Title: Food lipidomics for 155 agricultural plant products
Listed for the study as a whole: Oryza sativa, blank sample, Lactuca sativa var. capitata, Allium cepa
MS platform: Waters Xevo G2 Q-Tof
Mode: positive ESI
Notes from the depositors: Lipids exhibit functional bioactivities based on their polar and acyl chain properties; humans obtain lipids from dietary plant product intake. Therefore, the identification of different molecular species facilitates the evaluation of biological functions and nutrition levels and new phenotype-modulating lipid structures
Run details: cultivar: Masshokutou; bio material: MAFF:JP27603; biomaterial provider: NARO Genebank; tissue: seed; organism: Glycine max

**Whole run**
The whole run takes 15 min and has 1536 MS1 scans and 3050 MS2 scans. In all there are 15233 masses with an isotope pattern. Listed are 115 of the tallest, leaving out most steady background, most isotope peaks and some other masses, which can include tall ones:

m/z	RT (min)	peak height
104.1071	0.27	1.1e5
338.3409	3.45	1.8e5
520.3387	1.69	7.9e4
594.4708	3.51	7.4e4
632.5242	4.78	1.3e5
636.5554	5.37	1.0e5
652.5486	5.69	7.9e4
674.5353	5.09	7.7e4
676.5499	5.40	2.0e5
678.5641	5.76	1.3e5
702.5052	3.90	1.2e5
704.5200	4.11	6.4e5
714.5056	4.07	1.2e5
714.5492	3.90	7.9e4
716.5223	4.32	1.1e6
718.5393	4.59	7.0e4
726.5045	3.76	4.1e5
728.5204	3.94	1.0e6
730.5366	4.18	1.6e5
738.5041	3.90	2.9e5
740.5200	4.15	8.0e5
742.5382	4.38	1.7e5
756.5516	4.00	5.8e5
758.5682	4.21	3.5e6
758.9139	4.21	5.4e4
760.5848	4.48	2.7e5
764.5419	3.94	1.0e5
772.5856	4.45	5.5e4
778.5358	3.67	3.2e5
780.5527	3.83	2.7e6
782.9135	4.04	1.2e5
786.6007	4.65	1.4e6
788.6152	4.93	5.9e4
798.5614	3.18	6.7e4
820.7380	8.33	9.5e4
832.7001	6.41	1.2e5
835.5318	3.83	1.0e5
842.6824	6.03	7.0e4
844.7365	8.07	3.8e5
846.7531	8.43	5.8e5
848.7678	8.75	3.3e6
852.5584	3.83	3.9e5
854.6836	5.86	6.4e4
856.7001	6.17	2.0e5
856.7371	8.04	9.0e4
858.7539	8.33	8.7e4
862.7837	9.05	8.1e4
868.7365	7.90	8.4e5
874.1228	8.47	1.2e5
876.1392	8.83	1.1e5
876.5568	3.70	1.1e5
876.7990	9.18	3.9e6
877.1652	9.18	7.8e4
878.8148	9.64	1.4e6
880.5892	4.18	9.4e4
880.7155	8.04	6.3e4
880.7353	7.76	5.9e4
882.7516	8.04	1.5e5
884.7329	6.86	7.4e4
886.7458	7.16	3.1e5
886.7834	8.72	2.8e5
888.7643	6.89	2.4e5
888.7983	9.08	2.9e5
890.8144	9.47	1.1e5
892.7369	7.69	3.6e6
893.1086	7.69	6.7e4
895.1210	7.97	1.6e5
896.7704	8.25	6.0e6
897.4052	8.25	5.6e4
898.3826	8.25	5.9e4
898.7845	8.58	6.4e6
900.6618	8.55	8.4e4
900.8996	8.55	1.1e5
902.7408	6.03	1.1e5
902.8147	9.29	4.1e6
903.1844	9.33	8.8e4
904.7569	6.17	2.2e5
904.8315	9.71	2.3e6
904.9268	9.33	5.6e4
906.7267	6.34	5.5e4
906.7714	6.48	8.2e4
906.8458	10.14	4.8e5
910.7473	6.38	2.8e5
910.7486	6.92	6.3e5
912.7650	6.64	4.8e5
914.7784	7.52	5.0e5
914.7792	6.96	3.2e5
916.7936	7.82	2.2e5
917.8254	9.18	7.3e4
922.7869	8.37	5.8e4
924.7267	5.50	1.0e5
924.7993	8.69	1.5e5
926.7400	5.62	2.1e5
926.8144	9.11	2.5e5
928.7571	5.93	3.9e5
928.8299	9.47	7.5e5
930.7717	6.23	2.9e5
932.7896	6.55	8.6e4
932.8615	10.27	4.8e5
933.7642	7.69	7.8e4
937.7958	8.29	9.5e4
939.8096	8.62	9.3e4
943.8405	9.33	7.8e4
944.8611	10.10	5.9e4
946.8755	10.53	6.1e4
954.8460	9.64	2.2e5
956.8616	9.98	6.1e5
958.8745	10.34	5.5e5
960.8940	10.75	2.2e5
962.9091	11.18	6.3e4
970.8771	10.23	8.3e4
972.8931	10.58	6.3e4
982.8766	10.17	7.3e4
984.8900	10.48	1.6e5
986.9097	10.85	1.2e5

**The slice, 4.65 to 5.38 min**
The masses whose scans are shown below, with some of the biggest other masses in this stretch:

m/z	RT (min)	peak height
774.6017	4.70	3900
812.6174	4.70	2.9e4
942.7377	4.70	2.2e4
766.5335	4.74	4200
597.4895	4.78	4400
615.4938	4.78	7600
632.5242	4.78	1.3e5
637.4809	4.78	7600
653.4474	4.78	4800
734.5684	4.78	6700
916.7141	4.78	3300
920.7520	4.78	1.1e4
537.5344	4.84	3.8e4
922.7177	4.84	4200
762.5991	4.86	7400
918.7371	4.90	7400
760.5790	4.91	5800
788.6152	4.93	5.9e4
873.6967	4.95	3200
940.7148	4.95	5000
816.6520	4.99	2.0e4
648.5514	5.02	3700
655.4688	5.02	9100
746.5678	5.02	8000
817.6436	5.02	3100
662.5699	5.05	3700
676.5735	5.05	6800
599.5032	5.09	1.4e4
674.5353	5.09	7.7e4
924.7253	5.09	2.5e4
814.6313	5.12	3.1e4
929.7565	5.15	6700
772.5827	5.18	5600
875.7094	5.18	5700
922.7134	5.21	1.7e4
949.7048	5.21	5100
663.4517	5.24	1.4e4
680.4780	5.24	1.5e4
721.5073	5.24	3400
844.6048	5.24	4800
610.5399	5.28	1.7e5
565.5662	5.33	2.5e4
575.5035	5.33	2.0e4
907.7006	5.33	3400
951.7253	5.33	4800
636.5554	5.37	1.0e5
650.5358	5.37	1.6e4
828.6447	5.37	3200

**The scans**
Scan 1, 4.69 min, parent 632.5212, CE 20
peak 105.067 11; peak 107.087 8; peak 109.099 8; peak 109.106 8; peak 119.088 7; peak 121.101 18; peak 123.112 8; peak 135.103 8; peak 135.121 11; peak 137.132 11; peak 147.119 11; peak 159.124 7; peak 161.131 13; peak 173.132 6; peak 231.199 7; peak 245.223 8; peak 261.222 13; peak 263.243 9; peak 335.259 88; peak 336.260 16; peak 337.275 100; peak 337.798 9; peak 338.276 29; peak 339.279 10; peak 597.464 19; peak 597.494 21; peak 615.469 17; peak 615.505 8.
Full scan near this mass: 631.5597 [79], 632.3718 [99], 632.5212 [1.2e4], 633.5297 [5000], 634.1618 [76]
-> Likely formula C39H66O5 ([M+NH4]+, ion C39H70NO5+). Class: Glycerolipids. This scan alone may not settle the call.
Assigned peaks: 121.101 C9H13+; 137.132 C10H17+; 173.132 C13H17+; 261.222 C18H29O+; 335.259 C21H35O3+; 337.275 C21H37O3+

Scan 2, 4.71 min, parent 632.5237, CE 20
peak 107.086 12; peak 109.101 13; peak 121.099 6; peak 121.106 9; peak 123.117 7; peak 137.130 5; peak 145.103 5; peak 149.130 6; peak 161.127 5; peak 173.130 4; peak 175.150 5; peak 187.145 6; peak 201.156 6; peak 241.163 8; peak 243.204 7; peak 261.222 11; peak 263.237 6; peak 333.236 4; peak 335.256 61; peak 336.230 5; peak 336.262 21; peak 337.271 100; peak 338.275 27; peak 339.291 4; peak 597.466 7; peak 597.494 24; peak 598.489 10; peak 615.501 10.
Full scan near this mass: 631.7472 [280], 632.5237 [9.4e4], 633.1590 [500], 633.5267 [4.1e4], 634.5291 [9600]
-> Composition C39H70NO5+; not identified further. This scan alone may not settle the call.

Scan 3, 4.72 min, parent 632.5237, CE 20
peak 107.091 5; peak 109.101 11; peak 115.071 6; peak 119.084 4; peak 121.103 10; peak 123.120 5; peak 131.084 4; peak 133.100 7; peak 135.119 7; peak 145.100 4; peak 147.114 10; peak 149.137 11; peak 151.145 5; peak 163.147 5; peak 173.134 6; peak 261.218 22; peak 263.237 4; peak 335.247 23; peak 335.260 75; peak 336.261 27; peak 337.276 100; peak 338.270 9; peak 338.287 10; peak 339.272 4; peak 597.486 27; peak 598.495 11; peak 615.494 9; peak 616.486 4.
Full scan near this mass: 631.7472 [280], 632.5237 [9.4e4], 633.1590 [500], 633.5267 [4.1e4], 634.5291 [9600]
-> Composition C39H70NO5+; not identified further. Class: Glycerolipids. This scan alone may not settle the call.
Assigned peaks: 109.101 C8H13+; 335.247 C20H33NO3+•; 337.276 C24H35N+•; 338.270 C20H36NO3+; 597.486 C39H65O4+; 598.495 C39H66O4+•

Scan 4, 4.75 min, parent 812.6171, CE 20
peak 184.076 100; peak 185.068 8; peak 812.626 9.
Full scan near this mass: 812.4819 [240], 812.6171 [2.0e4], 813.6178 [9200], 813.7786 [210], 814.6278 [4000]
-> Likely formula C46H86NO8P ([M+H]+, ion C46H87NO8P+).
Assigned peaks: 184.076 C12H10NO+; 812.626 C46H87NO8P+ (precursor)

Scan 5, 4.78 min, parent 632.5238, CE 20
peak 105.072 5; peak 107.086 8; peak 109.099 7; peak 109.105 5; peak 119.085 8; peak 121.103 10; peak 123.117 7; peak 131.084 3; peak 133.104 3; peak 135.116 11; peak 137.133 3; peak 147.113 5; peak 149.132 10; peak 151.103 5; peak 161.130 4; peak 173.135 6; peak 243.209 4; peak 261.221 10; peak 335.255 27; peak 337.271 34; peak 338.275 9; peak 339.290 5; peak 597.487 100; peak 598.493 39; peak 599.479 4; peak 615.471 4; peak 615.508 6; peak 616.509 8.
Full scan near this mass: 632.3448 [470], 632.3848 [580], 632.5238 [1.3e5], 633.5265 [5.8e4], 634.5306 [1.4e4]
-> Likely formula C39H66O5 ([M+NH4]+, ion C39H70NO5+). Class: Glycerolipids.
Assigned peaks: 107.086 C8H11+; 119.085 C9H11+; 123.117 C9H15+; 135.116 C10H15+; 149.132 C11H17+; 261.221 C18H29O+; 339.290 C21H39O3+; 597.487 C39H65O4+

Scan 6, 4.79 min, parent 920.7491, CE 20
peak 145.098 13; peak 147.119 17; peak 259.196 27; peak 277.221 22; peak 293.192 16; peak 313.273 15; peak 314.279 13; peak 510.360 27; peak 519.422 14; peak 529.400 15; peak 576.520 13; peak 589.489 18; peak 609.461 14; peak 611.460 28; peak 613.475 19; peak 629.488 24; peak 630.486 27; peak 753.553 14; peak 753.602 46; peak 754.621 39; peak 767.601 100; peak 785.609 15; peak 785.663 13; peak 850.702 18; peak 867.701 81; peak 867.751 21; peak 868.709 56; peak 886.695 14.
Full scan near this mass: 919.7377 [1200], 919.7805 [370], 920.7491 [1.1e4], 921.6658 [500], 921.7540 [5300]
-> Tentative composition C55H102NO9+.

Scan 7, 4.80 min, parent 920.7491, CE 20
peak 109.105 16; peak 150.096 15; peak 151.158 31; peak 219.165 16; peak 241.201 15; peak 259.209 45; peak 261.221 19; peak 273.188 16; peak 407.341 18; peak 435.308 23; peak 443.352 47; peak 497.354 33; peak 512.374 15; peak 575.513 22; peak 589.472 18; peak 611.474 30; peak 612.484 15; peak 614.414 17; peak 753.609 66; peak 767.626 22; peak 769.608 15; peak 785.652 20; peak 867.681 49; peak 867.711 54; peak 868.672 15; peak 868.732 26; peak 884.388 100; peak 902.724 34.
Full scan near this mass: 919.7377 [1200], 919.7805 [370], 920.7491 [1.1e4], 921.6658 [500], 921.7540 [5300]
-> Tentative composition C55H102NO9+. Class: Glycerolipids. This scan alone may not settle the call.
Assigned peaks: 261.221 C18H29O+; 407.341 C25H45NO3+•; 443.352 C29H47O3+; 589.472 C36H63NO5+•; 611.474 C35H65NO7+•; 612.484 C35H66NO7+; 753.609 C44H83NO8+•; 767.626 C45H85NO8+•; 769.608 C44H83NO9+•; 785.652 C46H89O9+; 867.711 C55H95O7+; 902.724 C55H98O9+•

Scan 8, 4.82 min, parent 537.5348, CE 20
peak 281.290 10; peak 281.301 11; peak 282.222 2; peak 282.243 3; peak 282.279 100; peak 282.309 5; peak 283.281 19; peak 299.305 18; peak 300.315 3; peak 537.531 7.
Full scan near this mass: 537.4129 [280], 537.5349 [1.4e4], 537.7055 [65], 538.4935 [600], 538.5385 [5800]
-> Tentatively N-[2-(hexadecanoylamino)ethyl]hexadecanamide, CCCCCCCCCCCCCCCC(=O)NCCNC(=O)CCCCCCCCCCCCCCC or a related isomer (C34H68N2O2, [M+H]+). Class: Fatty Acyls.
Assigned peaks: 282.279 C18H36NO+; 299.305 C18H39N2O+; 537.531 C34H69N2O2+ (precursor)

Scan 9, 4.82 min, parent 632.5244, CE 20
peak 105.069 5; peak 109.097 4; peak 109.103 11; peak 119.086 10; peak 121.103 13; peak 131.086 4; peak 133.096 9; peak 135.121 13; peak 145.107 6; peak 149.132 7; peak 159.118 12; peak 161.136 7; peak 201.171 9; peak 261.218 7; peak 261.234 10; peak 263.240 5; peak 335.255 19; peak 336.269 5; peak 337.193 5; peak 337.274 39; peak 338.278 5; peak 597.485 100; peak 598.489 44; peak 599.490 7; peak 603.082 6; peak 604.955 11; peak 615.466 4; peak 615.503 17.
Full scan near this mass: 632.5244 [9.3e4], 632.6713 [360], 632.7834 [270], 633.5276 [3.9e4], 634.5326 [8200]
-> Likely formula C39H66O5 ([M+NH4]+, ion C39H70NO5+). This scan alone may not settle the call.
Assigned peaks: 105.069 C8H9+; 119.086 C9H11+; 131.086 C10H11+; 149.132 C11H17+; 336.269 C24H34N+; 337.274 C21H37O3+; 597.485 C39H65O4+

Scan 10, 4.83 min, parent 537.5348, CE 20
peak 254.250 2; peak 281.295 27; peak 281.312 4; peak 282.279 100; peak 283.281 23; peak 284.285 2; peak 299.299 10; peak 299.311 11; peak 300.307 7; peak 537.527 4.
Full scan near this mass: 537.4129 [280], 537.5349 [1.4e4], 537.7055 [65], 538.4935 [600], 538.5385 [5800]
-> Likely formula C34H68N2O2 ([M+H]+, ion C34H69N2O2+). This scan alone may not settle the call.
Candidates for C34H68N2O2 [M+H]+, with the chance of each: N-[2-(hexadecanoylamino)ethyl]hexadecanamide, CCCCCCCCCCCCCCCC(=O)NCCNC(=O)CCCCCCCCCCCCCCC 44%; 2-hexyl-N-[2-(2-hexyldecanoylamino)ethyl]decanamide, CCCCCCCCC(CCCCCC)C(=O)NCCNC(=O)C(CCCCCC)CCCCCCCC 3%; something else 53%
Assigned peaks: 281.295 C18H37N2+; 282.279 C18H36NO+

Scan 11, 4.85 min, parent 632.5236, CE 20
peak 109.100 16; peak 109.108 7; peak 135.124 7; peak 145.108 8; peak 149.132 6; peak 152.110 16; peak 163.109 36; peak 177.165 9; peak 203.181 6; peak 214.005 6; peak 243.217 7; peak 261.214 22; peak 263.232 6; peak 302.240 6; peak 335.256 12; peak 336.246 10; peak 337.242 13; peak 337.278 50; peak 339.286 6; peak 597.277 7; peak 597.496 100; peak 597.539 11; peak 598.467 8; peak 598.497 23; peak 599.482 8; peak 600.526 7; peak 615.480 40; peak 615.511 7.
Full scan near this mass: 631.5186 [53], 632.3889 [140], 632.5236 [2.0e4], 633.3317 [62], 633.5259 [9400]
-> Composition C39H70NO5+; not identified further.

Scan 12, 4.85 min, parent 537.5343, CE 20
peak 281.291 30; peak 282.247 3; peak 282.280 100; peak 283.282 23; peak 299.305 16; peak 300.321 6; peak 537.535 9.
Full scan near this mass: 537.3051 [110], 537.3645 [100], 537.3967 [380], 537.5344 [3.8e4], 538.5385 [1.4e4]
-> Likely formula C34H68N2O2 ([M+H]+, ion C34H69N2O2+). This scan alone may not settle the call.
Candidates for C34H68N2O2 [M+H]+, with the chance of each: N-[2-(hexadecanoylamino)ethyl]hexadecanamide, CCCCCCCCCCCCCCCC(=O)NCCNC(=O)CCCCCCCCCCCCCCC 44%; 2-hexyl-N-[2-(2-hexyldecanoylamino)ethyl]decanamide, CCCCCCCCC(CCCCCC)C(=O)NCCNC(=O)C(CCCCCC)CCCCCCCC 3%; something else 53%
Assigned peaks: 282.280 C18H36NO+; 299.305 C18H39N2O+; 537.535 C34H69N2O2+ (precursor)

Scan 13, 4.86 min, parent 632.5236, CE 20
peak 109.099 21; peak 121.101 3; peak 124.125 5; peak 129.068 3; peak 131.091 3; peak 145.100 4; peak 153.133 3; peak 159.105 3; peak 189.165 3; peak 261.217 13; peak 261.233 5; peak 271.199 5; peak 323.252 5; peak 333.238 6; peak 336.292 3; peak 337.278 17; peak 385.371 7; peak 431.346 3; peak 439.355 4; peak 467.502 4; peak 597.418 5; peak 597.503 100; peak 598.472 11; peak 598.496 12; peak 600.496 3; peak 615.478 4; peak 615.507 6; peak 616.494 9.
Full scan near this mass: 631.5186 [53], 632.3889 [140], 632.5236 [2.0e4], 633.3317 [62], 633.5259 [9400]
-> Composition C39H70NO5+; not identified further. This scan alone may not settle the call. Much of the strong signal is not assigned to this ion.

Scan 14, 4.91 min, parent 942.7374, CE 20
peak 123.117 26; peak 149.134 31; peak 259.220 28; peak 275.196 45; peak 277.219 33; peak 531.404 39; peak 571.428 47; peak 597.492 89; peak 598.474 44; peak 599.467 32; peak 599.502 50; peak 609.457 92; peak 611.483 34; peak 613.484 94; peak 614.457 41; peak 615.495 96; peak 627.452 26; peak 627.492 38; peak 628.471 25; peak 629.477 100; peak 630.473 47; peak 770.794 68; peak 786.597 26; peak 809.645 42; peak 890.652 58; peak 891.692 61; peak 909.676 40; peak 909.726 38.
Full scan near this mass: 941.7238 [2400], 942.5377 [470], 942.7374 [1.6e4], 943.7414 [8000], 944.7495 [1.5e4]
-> Low-mass fragments fit 123.117 C9H15+. No confident formula. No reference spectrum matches.

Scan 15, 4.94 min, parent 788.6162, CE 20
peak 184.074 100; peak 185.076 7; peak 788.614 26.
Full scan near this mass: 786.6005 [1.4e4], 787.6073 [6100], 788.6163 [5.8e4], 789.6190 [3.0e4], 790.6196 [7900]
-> Likely formula C44H86NO8P ([M+H]+, ion C44H87NO8P+). Class: Glycerophospholipids.
Assigned peaks: 184.074 C5H15NO4P+; 788.614 C44H87NO8P+ (precursor)

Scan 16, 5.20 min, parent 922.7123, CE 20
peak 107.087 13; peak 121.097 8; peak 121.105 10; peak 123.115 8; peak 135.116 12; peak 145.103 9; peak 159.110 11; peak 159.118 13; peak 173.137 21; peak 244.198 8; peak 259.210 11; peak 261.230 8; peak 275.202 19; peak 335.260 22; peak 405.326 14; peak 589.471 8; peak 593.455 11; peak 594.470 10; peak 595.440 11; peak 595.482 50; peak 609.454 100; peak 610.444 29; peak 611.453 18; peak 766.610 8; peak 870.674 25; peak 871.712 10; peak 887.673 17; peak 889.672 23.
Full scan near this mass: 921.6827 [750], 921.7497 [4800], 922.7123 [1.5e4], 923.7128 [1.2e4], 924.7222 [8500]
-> Composition C57H96NO8+; not identified further. Class: Glycerolipids.
Assigned peaks: 135.116 C10H15+; 275.202 C18H27O2+; 335.260 C21H35O3+; 593.455 C39H61O4+; 594.470 C35H64NO6+; 595.482 C35H65NO6+•; 609.454 C39H61O5+; 611.453 C35H63O8+; 870.674 C57H90O6+•; 887.673 C57H91O7+

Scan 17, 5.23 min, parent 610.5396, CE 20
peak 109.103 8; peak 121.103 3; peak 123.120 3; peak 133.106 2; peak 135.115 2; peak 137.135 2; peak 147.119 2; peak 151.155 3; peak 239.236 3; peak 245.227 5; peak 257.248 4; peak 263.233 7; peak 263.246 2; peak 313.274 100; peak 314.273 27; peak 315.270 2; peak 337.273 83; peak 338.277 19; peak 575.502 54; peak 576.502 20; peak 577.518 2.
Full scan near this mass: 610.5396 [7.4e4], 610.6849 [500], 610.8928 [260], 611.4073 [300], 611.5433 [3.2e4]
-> Composition C37H72NO5+; not identified further. Class: Glycerolipids.
Assigned peaks: 245.227 C18H29+; 313.274 C19H37O3+; 337.273 C21H37O3+; 575.502 C37H67O4+; 576.502 C36H66NO4+

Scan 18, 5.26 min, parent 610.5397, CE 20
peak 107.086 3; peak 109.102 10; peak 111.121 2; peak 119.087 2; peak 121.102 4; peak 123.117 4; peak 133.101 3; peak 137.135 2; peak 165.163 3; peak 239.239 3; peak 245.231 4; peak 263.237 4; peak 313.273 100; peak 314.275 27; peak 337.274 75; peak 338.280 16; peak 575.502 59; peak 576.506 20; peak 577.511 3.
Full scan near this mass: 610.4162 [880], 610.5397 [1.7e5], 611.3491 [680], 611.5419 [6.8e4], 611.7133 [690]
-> Fragments are those of a diacylglycerol. Mass fits DG 16:0_18:2, C37H68O5, as [M+NH4]+. Chain lengths come from the fragments; sn-positions and double-bond positions are open.
Assigned peaks: 109.102 C8H13+; 121.102 C9H13+; 123.117 C9H15+; 263.237 C18H31O+; 313.273 C19H37O3+; 337.274 C21H37O3+; 575.502 C37H67O4+

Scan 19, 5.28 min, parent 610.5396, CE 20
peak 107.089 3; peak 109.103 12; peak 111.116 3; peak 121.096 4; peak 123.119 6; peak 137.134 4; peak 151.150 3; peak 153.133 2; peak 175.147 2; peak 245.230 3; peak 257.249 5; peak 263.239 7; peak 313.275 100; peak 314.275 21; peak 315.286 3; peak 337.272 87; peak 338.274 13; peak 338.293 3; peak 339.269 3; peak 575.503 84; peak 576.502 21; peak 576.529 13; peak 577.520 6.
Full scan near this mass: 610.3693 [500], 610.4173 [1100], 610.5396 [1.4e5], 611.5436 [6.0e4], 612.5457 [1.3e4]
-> Composition C37H72NO5+; not identified further. Class: Glycerolipids.
Assigned peaks: 257.249 C16H33O2+; 313.275 C19H37O3+; 337.272 C21H37O3+; 575.503 C37H67O4+; 576.502 C36H66NO4+

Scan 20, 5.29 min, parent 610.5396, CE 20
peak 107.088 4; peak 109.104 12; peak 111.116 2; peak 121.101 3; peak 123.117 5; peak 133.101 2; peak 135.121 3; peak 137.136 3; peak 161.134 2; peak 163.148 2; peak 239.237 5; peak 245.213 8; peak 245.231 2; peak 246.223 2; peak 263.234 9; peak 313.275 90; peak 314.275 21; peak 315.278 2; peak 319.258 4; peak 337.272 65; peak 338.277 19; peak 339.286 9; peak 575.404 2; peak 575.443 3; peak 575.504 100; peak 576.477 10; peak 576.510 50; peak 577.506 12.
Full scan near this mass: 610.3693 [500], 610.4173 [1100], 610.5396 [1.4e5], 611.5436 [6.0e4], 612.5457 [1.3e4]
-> Level 3: DG 16:0_18:2 | C37H68O5 | [M+NH4]+.
Assigned peaks: 123.117 C9H15+; 239.237 C16H31O+; 313.275 C19H37O3+; 337.272 C21H37O3+; 575.504 C37H67O4+; 577.506 C36H67NO4+•

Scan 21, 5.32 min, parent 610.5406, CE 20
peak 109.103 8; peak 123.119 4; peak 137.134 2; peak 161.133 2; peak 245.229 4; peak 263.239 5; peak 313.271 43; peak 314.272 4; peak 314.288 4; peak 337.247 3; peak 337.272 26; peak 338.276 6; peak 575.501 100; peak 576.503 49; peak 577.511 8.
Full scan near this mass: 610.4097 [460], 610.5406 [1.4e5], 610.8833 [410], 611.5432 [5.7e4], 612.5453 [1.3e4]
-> diacylglycerol; DG 16:0_18:2; C37H68O5; [M+NH4]+. Double-bond positions are not determined.
Assigned peaks: 575.501 C37H67O4+

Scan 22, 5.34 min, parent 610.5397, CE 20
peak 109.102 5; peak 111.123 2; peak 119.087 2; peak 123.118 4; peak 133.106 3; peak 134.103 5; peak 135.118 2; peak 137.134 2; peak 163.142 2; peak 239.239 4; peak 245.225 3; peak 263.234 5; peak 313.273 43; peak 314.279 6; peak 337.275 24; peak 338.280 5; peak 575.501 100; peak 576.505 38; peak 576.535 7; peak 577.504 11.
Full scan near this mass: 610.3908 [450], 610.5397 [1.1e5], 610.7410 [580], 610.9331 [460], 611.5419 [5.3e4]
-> diacylglycerol; DG 16:0_18:2; C37H68O5; [M+NH4]+.
Assigned peaks: 109.102 C8H13+; 313.273 C19H37O3+; 337.275 C21H37O3+; 575.501 C37H67O4+; 577.504 C36H67NO4+•

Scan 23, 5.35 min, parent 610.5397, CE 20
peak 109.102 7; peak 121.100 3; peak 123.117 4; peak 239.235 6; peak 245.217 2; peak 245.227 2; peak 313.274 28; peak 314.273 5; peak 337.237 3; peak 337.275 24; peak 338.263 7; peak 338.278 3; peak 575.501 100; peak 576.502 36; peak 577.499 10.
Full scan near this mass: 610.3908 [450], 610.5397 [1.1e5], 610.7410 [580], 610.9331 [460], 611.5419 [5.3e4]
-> [M+NH4]+ of DG 16:0_18:2, C37H68O5 (rule-based lipid annotation).
Assigned peaks: 109.102 C8H13+; 313.274 C19H37O3+; 337.275 C21H37O3+; 575.501 C37H67O4+

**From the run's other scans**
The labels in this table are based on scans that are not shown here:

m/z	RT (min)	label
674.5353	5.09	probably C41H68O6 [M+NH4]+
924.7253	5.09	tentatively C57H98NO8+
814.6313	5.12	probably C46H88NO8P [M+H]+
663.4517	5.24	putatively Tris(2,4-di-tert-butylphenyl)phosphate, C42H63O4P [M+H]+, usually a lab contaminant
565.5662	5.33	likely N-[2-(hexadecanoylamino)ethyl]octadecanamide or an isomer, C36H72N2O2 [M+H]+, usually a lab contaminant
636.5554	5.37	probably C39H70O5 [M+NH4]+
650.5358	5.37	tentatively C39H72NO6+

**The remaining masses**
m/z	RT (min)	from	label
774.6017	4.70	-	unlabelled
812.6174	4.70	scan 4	probably C46H86NO8P [M+H]+
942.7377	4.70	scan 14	unlabelled
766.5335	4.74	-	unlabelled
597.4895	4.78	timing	probably [M+H-H2O]+ of the molecule that gives 632.5242 (C39H66O5)
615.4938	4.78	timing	probably [M+H]+ of the molecule that gives 632.5242 (C39H66O5)
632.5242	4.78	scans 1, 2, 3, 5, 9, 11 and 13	probably C39H66O5 [M+NH4]+
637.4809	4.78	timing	probably [M+Na]+ of the molecule that gives 632.5242 (C39H66O5)
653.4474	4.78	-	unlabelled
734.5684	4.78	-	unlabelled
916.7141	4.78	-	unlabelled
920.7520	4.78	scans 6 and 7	tentatively C55H102NO9+
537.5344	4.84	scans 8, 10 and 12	tentatively N-[2-(hexadecanoylamino)ethyl]hexadecanamide or an isomer, C34H68N2O2 [M+H]+, usually a lab contaminant
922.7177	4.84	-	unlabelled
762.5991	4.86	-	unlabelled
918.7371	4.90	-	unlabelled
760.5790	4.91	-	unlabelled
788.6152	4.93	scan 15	probably C44H86NO8P [M+H]+
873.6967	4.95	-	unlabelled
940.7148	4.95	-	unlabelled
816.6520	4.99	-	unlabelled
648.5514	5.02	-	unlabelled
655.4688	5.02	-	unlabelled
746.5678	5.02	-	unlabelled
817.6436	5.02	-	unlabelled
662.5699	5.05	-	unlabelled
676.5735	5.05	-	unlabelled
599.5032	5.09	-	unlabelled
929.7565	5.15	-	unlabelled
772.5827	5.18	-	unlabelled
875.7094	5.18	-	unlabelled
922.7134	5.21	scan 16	C57H96NO8+
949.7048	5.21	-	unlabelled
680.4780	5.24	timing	probably [M+NH4]+ of the molecule that gives 663.4517 (putatively Tris(2,4-di-tert-butylphenyl)phosphate), usually a lab contaminant
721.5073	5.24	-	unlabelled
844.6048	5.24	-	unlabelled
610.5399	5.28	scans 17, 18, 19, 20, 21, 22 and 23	DG 16:0_18:2, C37H68O5 [M+NH4]+
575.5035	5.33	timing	probably [M+H-H2O]+ of the molecule that gives 610.5399 (DG 16:0_18:2)
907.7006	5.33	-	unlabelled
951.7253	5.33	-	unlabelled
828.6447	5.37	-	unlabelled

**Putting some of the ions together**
- At 4.78 min, 4 masses probably come from one molecule, C39H66O5: 632.5242 [M+NH4]+, 615.4938 [M+H]+, 637.4809 [M+Na]+ and 597.4895 [M+H-H2O]+.
- At 5.24 min, 2 masses probably come from one molecule, putatively Tris(2,4-di-tert-butylphenyl)phosphate (C42H63O4P), usually a lab contaminant: 663.4517 [M+H]+ and 680.4780 [M+NH4]+.
- At 5.28 min, 2 masses probably come from one molecule, DG 16:0_18:2 (C37H68O5): 610.5399 [M+NH4]+ and 575.5035 [M+H-H2O]+.